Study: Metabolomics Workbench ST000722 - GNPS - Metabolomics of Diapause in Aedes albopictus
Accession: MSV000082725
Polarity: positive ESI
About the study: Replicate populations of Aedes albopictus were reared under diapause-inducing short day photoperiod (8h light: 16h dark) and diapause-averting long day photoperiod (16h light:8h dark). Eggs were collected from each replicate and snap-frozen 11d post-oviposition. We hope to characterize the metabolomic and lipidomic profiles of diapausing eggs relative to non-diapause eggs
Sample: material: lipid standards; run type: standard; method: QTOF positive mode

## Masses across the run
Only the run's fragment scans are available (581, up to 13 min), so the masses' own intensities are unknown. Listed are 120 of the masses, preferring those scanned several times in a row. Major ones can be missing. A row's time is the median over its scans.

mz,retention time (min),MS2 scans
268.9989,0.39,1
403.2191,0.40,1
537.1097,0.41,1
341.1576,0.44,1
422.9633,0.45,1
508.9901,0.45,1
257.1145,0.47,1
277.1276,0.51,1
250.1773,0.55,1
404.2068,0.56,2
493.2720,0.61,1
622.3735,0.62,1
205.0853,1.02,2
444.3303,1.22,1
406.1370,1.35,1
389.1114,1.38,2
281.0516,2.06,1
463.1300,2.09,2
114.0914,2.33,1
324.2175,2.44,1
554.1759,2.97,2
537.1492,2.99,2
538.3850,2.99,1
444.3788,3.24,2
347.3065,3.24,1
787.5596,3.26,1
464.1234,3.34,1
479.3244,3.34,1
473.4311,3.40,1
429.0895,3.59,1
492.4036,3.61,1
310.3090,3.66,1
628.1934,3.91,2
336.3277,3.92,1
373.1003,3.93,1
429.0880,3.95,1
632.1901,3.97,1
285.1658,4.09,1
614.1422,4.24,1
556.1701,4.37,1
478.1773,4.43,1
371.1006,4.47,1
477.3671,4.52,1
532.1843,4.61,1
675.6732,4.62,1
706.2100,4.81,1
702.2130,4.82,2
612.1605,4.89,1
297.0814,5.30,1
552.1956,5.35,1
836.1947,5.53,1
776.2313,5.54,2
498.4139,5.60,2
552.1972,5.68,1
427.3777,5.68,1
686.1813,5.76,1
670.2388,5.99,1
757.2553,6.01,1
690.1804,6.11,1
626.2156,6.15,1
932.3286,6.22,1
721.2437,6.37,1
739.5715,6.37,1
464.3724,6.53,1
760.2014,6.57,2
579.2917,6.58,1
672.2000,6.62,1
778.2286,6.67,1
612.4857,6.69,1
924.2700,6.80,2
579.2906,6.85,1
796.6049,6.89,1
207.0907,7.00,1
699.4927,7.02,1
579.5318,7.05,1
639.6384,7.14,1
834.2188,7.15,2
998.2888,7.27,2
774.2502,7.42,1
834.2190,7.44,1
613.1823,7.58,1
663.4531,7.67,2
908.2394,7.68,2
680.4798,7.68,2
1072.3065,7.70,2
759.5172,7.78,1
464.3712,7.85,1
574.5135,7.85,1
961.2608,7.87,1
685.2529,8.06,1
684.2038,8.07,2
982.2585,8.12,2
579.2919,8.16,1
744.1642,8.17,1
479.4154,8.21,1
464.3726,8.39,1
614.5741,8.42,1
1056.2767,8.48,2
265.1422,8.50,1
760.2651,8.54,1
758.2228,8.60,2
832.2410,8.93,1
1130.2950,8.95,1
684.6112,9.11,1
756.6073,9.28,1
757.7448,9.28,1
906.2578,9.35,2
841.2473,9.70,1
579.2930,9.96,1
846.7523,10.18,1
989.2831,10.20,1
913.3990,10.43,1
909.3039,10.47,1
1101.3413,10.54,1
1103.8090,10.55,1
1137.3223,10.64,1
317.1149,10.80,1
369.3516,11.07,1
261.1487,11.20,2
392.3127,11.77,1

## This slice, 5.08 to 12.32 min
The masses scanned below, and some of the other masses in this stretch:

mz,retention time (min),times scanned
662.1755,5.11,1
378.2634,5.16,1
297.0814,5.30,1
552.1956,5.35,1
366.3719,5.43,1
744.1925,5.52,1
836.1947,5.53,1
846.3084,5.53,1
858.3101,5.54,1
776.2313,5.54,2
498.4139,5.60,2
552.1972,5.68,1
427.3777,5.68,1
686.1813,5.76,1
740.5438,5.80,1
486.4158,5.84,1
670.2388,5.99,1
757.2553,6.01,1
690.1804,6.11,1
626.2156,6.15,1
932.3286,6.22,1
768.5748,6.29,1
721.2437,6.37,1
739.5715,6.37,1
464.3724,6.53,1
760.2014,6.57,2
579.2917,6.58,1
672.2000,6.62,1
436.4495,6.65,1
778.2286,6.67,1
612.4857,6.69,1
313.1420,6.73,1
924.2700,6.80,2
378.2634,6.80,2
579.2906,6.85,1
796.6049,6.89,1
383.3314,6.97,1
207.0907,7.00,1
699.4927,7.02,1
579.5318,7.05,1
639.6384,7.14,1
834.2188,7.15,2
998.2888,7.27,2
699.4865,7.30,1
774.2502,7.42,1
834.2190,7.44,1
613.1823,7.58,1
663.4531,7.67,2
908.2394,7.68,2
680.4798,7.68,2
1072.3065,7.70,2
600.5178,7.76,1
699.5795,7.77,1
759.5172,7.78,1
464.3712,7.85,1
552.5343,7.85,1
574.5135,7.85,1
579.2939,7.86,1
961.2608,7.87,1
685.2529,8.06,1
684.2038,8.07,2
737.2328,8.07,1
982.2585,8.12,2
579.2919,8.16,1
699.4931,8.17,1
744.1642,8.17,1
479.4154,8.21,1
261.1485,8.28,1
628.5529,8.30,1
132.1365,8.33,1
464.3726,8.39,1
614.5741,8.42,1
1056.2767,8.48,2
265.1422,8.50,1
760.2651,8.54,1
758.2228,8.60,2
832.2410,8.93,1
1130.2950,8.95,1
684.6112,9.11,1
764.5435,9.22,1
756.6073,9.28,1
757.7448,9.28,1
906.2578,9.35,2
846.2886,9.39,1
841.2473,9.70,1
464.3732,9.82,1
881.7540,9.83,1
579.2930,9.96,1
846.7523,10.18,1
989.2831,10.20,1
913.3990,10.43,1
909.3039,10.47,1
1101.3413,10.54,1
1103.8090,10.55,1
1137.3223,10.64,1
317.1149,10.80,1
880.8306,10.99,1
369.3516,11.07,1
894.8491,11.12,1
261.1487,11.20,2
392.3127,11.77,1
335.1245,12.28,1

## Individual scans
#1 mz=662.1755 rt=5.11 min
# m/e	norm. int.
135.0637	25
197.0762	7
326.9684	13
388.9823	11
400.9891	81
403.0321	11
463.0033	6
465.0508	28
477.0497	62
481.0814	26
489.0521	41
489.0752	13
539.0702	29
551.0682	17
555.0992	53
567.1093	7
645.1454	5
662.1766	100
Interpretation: Tentative formulas, best first: C30H32NO16+, score 0.10.

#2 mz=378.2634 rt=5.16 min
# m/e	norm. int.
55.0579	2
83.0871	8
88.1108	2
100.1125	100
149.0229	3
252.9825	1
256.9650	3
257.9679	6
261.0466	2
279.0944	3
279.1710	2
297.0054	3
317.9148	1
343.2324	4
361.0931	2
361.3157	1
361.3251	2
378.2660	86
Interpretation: Ion C22H36NO4+, likely [M+H]+ of C22H35NO4; structure open. Class: Benzene and substituted derivatives.
Annotated peaks:
- 100.1125: C6H14N+
- 378.2660: precursor

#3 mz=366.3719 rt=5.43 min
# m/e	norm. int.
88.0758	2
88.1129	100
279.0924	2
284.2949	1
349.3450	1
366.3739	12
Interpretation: Ion formula probably C24H48NO+.
Annotated peaks:
- 88.1129: C5H14N+
- 366.3739: precursor

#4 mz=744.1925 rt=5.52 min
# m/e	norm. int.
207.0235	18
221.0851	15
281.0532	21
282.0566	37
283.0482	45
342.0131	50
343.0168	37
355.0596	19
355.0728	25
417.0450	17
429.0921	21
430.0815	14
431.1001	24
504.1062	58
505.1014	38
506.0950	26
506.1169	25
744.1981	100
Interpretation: Tentative formulas, best first: C38H34NO15+, score 0.15.

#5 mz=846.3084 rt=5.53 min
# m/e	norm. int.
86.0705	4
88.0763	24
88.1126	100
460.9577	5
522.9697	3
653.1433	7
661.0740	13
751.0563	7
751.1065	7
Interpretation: Fragments with one fitting formula: 88.1126 C5H14N+, 88.0763 C4H10NO+.

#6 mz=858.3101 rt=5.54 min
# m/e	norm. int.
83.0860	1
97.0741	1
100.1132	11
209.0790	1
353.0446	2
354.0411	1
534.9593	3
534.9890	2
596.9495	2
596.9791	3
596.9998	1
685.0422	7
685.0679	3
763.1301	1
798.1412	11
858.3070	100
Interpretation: Fragments with one fitting formula: 100.1132 C6H14N+, 83.0860 C6H11+.

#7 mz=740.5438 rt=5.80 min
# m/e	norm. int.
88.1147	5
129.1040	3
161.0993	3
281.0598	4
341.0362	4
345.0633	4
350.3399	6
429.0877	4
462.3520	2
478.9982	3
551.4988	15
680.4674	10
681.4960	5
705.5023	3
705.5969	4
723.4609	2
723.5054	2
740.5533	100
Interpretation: The ion is best explained as C38H79NO10P+.
Annotated peaks:
- 350.3399: C23H44NO+
- 705.5023: C38H74O9P+ loss of H2O + NH3

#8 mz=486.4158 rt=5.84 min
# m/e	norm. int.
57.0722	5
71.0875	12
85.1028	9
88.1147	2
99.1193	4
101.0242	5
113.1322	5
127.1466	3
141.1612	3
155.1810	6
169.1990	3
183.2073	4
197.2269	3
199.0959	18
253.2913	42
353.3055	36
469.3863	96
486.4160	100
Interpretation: Ion C28H56NO5+, likely [M+NH4]+ of C28H52O5; structure open.
Annotated peaks:
- 101.0242: C4H5O3+
- 113.1322: C8H17+
- 199.0959: C10H15O4+
- 353.3055: C22H41O3+ loss of C6H15NO2
- 469.3863: C28H53O5+ loss of NH3
- 486.4160: precursor

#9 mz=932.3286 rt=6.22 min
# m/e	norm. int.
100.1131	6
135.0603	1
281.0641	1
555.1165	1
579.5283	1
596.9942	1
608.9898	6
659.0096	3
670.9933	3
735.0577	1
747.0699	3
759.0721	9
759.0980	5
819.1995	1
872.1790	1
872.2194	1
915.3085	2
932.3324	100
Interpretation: Neutral losses: NH3 to 915.3085. Fragments with one fitting formula: 100.1131 C6H14N+.

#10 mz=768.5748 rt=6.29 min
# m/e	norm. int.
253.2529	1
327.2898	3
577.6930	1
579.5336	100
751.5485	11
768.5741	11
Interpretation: Fragments are those of a phosphatidylglycerol (or its isomer BMP). Mass fits PG 34:0, C40H79O10P, as [M+NH4]+. Sum composition; the individual chains are not resolved.
Annotated peaks:
- 579.5336: C37H71O4+
- 751.5485: C40H80O10P+ loss of NH3
- 768.5741: precursor

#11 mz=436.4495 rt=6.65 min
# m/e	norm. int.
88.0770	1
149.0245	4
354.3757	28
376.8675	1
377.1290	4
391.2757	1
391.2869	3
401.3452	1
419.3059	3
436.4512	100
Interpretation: Tentative formulas, best first: C29H58NO+, score 0.63. If right, neutral C29H57NO, [M+H]+.

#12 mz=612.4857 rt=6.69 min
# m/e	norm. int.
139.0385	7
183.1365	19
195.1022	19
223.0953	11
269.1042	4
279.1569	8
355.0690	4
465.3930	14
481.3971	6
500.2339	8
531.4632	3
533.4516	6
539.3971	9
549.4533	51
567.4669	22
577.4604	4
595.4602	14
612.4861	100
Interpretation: Tentative formulas, best first: C35H66NO7+, score 0.61. If right, neutral C35H62O7, [M+NH4]+. If C35H66NO7+: peaks explained: 595.4602 C35H63O7+, 567.4669 C34H63O6+, 549.4533 C34H61O5+, 539.3971 C31H55O7+, 533.4516 C34H61O4+, 531.4632 C31H63O6+, 465.3930 C29H53O4+, 279.1569 C16H23O4+, 223.0953 C12H15O4+, 195.1022 C11H15O3+, 183.1365 C11H19O2+, 139.0385 C7H7O3+. Neutral losses: NH3 to 595.4602, CH3NO to 567.4669.

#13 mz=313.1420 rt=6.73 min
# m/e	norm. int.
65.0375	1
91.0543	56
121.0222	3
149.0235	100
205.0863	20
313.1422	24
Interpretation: Ion formula C19H21O4+; adduct and structure open. May be an in-source fragment.
Annotated peaks:
- 91.0543: C7H7+
- 149.0235: C8H5O3+ loss of C11H16O
- 205.0863: C12H13O3+ loss of C7H8O
- 313.1422: precursor

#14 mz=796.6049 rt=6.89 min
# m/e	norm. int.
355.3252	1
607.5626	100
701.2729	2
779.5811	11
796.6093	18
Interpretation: Ion C42H87NO10P+, likely [M+NH4]+ of C42H83O10P; structure open.
Annotated peaks:
- 779.5811: C42H84O10P+ loss of NH3
- 796.6093: precursor

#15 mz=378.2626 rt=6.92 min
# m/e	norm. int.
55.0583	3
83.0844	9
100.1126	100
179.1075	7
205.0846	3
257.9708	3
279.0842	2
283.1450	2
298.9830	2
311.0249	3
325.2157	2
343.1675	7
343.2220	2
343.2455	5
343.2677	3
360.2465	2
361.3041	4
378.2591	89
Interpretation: Tentative formulas, best first: C22H36NO4+, score 0.60. If C22H36NO4+: fragment formulas: 179.1075 C11H15O2+, 100.1126 C6H14N+, 83.0844 C6H11+.

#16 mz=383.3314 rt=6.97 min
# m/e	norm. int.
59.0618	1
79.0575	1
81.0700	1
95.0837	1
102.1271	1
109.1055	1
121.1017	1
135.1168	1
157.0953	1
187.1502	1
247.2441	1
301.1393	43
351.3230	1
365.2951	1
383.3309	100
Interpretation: Ion formula probably C27H43O+. This spectrum alone may not be enough to confirm it.

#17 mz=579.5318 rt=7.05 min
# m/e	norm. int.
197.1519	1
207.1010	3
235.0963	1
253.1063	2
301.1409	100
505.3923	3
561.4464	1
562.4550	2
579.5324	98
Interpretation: Tentative formulas, best first: C37H71O4+, score 0.66. If right, neutral C37H70O4, [M+H]+.

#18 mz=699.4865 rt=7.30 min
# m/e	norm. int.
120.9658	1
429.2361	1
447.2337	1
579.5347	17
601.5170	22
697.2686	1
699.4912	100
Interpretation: Ion C37H73NaO8P+, likely [M+Na]+ of C37H73O8P; structure open.
Annotated peaks:
- 579.5347: C35H72NaO4+ loss of C2HO4P
- 601.5170: C37H70NaO4+ loss of H3PO4
- 699.4912: precursor

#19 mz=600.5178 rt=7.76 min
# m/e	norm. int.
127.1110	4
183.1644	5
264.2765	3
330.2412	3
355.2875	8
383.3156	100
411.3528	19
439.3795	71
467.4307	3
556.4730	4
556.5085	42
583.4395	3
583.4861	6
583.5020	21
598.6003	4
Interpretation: Level 3: TG 32:0 | C35H66O6 | [M+NH4]+.
Annotated peaks:
- 127.1110: C8H15O+
- 355.2875: C21H39O4+
- 383.3156: C23H43O4+
- 439.3795: C27H51O4+ loss of C8H19NO2

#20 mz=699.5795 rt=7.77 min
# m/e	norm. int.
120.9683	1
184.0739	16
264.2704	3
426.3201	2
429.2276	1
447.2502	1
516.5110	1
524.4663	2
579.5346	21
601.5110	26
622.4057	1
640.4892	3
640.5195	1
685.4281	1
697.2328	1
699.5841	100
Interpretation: A weak lead: SM 35:1;O2, C40H81N2O6P, [M+H-H2O]+.
Annotated peaks:
- 264.2704: C18H34N+
- 516.5110: C35H66NO+ loss of C5H14NO4P
- 699.5841: precursor

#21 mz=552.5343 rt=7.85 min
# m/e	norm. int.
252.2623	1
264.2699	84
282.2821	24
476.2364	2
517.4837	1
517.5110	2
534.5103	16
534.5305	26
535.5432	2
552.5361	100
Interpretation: ceramide; Cer 18:1;O2/17:0; C35H69NO3; [M+H]+. Double-bond positions are not determined.
Annotated peaks:
- 264.2699: C18H34N+
- 552.5361: precursor

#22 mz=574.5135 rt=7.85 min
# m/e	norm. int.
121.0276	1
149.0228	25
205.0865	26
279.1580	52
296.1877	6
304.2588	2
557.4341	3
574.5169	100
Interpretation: Comes out with scan 21, and together they fit one molecule, C35H69NO3, as [M+H]+ there and [M+Na]+ here. The ion is then C35H69NNaO3+.

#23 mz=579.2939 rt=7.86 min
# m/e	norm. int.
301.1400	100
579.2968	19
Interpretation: Ion formula probably C32H44NaO8+. This scan alone may not settle the call.

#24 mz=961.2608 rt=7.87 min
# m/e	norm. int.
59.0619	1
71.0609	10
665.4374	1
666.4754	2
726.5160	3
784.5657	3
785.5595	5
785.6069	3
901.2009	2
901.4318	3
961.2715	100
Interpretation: Fragments with one fitting formula: 71.0609 C3H7N2+, 59.0619 C2H7N2+.

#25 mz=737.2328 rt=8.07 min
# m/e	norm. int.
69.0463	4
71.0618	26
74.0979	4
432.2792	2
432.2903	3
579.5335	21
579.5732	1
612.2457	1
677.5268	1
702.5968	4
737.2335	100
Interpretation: Fragments with one fitting formula: 74.0979 C4H12N+, 71.0618 C3H7N2+.

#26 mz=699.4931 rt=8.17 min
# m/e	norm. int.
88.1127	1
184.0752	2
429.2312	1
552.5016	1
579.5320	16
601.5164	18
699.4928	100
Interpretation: Likely the lipid PA 34:0 (C37H73O8P, [M+Na]+).
Annotated peaks:
- 579.5320: C35H72NaO4+ loss of C2HO4P
- 601.5164: C37H70NaO4+ loss of H3PO4
- 699.4928: precursor

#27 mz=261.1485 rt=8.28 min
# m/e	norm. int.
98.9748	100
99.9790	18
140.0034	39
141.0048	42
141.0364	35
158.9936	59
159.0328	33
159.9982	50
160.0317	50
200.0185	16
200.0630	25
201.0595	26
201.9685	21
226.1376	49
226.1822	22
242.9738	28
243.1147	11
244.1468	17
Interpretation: No confident match or formula.

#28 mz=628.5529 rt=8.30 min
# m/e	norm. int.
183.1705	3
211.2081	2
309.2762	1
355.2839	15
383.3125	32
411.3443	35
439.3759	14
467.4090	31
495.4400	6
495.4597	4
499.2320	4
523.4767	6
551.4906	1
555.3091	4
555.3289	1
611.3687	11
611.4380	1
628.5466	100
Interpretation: triacylglycerol; TG 34:0; C37H70O6; [M+NH4]+. Only the total of carbons and double bonds is known.
Annotated peaks:
- 309.2762: C20H37O2+
- 355.2839: C21H39O4+
- 383.3125: C23H43O4+
- 411.3443: C25H47O4+
- 439.3759: C27H51O4+ loss of C10H23NO2
- 467.4090: C29H55O4+ loss of C8H19NO2
- 495.4400: C31H59O4+ loss of C6H15NO2
- 495.4597: C35H59O+
- 523.4767: C33H63O4+ loss of C4H11NO2
- 628.5466: precursor

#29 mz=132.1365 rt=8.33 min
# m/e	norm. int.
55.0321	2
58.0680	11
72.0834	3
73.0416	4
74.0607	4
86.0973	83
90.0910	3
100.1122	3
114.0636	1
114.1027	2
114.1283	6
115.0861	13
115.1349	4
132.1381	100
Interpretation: Ion C7H18NO+, likely [M+H]+ of C7H17NO; structure open.
Annotated peaks:
- 74.0607: C3H8NO+ loss of C4H10
- 86.0973: C5H12N+ loss of C2H6O
- 114.1283: C7H16N+ loss of H2O
- 132.1381: precursor

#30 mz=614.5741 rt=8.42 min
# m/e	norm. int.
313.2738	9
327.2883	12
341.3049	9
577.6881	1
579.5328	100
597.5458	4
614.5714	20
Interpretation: Ion formula probably C37H76NO5+.
Annotated peaks:
- 313.2738: C19H37O3+
- 327.2883: C20H39O3+
- 341.3049: C21H41O3+
- 579.5328: C37H71O4+ loss of H2O + NH3
- 614.5714: precursor

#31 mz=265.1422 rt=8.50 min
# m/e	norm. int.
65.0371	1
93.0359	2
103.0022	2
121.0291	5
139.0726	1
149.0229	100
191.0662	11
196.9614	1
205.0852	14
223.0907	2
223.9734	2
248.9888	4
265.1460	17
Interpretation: Tentatively CCCCOC(=O)c1ccccc1C(=O)OCCC or a related isomer (C15H20O4, [M+H]+).
Annotated peaks:
- 121.0291: C7H5O2+ loss of C8H16O2
- 149.0229: C8H5O3+ loss of C7H16O
- 205.0852: C12H13O3+ loss of C3H8O
- 265.1460: precursor
Possible structures for C15H20O4 [M+H]+ (probability):
- 0.26 CCCCOC(=O)c1ccccc1C(=O)OCCC
- 0.74 not listed

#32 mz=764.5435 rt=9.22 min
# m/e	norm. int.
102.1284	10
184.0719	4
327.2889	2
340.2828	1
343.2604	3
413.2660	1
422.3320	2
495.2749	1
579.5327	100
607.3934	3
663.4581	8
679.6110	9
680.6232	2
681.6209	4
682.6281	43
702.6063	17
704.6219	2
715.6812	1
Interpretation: Level 3: PS 34:0 | C40H78NO10P | [M+H]+. Sum composition; the individual chains are not resolved.
Annotated peaks:
- 102.1284: C6H16N+
- 579.5327: C37H71O4+ loss of C3H8NO6P
- 663.4581: C35H68O9P+ loss of C5H11NO

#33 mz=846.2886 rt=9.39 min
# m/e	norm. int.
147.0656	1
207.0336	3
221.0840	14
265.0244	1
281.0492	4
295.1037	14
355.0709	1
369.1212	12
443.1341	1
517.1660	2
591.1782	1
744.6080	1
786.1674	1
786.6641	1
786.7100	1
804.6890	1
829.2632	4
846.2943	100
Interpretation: Likely siloxane background ion.

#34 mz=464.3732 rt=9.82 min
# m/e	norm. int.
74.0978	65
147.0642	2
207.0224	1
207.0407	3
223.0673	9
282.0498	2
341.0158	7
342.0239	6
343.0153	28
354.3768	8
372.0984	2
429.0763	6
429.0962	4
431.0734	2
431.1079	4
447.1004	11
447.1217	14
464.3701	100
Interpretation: Ion formula probably C28H50NO4+. This scan alone may not settle the call.

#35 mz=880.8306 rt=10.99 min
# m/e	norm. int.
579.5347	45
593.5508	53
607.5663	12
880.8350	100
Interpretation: Ion C55H110NO6+, likely [M+NH4]+ of C55H106O6; structure open. Class: Glycerolipids.
Annotated peaks:
- 579.5347: C37H71O4+
- 593.5508: C38H73O4+
- 607.5663: C39H75O4+
- 880.8350: precursor

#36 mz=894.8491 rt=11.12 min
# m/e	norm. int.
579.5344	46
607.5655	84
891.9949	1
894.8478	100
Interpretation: Ion C56H112NO6+, likely [M+NH4]+ of C56H108O6; structure open. Class: Glycerolipids.
Annotated peaks:
- 579.5344: C37H71O4+
- 607.5655: C39H75O4+
- 894.8478: precursor

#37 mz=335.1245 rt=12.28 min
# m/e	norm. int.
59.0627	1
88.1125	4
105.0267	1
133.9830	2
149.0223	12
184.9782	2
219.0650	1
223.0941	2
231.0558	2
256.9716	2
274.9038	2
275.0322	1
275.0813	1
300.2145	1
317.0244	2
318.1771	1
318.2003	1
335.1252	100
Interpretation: Ion formula C19H20NaO4+; adduct and structure open. Another ion of the same compound would help confirm this.

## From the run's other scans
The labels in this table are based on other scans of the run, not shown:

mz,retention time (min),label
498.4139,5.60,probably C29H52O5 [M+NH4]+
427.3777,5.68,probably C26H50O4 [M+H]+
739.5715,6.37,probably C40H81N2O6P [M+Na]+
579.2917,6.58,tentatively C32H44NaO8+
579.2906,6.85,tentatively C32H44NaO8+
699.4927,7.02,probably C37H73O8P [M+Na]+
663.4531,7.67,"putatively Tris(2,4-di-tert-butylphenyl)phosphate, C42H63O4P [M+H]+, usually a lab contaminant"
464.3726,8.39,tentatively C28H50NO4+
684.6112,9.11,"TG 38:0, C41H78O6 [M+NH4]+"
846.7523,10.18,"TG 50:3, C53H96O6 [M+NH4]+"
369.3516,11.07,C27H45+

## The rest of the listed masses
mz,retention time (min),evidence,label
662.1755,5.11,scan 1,unassigned
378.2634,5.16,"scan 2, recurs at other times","probably C22H35NO4 [M+H]+ (perhaps background, or a peak's tail)"
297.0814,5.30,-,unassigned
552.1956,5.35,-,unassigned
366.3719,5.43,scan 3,tentatively C24H48NO+
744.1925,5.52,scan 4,unassigned
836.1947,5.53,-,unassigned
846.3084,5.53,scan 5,unassigned
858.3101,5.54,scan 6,unassigned
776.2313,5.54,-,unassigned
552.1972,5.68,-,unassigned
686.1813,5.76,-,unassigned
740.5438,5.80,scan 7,C38H79NO10P+
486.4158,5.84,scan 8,probably C28H52O5 [M+NH4]+
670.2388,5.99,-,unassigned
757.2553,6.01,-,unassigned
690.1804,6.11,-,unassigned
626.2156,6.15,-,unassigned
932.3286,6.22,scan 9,unassigned
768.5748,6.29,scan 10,"PG 34:0 or its isomer BMP, C40H79O10P [M+NH4]+"
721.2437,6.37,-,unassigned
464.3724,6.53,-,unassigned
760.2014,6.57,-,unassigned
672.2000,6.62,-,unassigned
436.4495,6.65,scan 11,unassigned
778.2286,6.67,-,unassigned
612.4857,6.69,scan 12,unassigned
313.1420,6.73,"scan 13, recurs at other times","C19H21O4+ (perhaps background, or a peak's tail)"
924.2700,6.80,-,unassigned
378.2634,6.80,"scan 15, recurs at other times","unassigned (perhaps background, or a peak's tail)"
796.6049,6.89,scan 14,probably C42H83O10P [M+NH4]+
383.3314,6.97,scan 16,tentatively C27H43O+
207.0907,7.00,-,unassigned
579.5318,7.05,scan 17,unassigned
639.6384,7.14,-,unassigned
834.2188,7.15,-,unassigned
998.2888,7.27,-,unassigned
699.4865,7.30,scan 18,probably C37H73O8P [M+Na]+
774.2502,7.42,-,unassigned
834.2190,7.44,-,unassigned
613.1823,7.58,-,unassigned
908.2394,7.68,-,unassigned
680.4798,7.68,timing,"probably [M+NH4]+ of the molecule that gives 663.4531 (putatively Tris(2,4-di-tert-butylphenyl)phosphate), usually a lab contaminant"
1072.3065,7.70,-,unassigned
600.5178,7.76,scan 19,"TG 32:0, C35H66O6 [M+NH4]+"
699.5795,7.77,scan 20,"tentatively SM 35:1;O2, C40H81N2O6P [M+H-H2O]+"
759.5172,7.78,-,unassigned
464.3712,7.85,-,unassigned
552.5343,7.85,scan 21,"Cer 18:1;O2/17:0, C35H69NO3 [M+H]+"
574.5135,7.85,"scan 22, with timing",probably [M+Na]+ of the molecule that gives 552.5343 (Cer 18:1;O2/17:0)
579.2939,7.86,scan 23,tentatively C32H44NaO8+
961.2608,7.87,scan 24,unassigned
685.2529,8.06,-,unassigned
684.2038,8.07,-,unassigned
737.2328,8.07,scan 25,unassigned
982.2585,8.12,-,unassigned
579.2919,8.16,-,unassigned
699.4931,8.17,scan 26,"likely PA 34:0, C37H73O8P [M+Na]+"
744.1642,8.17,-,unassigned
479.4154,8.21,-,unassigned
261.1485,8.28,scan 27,unassigned
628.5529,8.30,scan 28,"TG 34:0, C37H70O6 [M+NH4]+"
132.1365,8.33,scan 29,probably C7H17NO [M+H]+
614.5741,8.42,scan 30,tentatively C37H76NO5+
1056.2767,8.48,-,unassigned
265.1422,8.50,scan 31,"tentatively CCCCOC(=O)c1ccccc1C(=O)OCCC or an isomer, C15H20O4 [M+H]+, usually a lab contaminant"
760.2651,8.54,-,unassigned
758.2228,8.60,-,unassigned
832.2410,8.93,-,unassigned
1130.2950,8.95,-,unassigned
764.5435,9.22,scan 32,"PS 34:0, C40H78NO10P [M+H]+"
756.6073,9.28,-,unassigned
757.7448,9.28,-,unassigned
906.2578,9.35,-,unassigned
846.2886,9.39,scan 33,probably a siloxane background ion
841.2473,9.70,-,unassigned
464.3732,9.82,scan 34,tentatively C28H50NO4+
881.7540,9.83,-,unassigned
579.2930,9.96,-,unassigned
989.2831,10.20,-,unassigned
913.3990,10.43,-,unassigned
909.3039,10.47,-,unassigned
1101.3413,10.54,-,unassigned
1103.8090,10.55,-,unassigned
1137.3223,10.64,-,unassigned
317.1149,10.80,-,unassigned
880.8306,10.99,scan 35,probably C55H106O6 [M+NH4]+
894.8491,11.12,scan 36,probably C56H108O6 [M+NH4]+
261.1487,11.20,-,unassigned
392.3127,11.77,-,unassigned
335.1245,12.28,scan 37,probably C19H20NaO4+

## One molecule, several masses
- At 7.67 min, 2 masses probably come from one molecule, putatively Tris(2,4-di-tert-butylphenyl)phosphate (C42H63O4P), usually a lab contaminant: 663.4531 [M+H]+ and 680.4798 [M+NH4]+.
- At 7.85 min, 2 masses probably come from one molecule, Cer 18:1;O2/17:0 (C35H69NO3): 552.5343 [M+H]+ and 574.5135 [M+Na]+.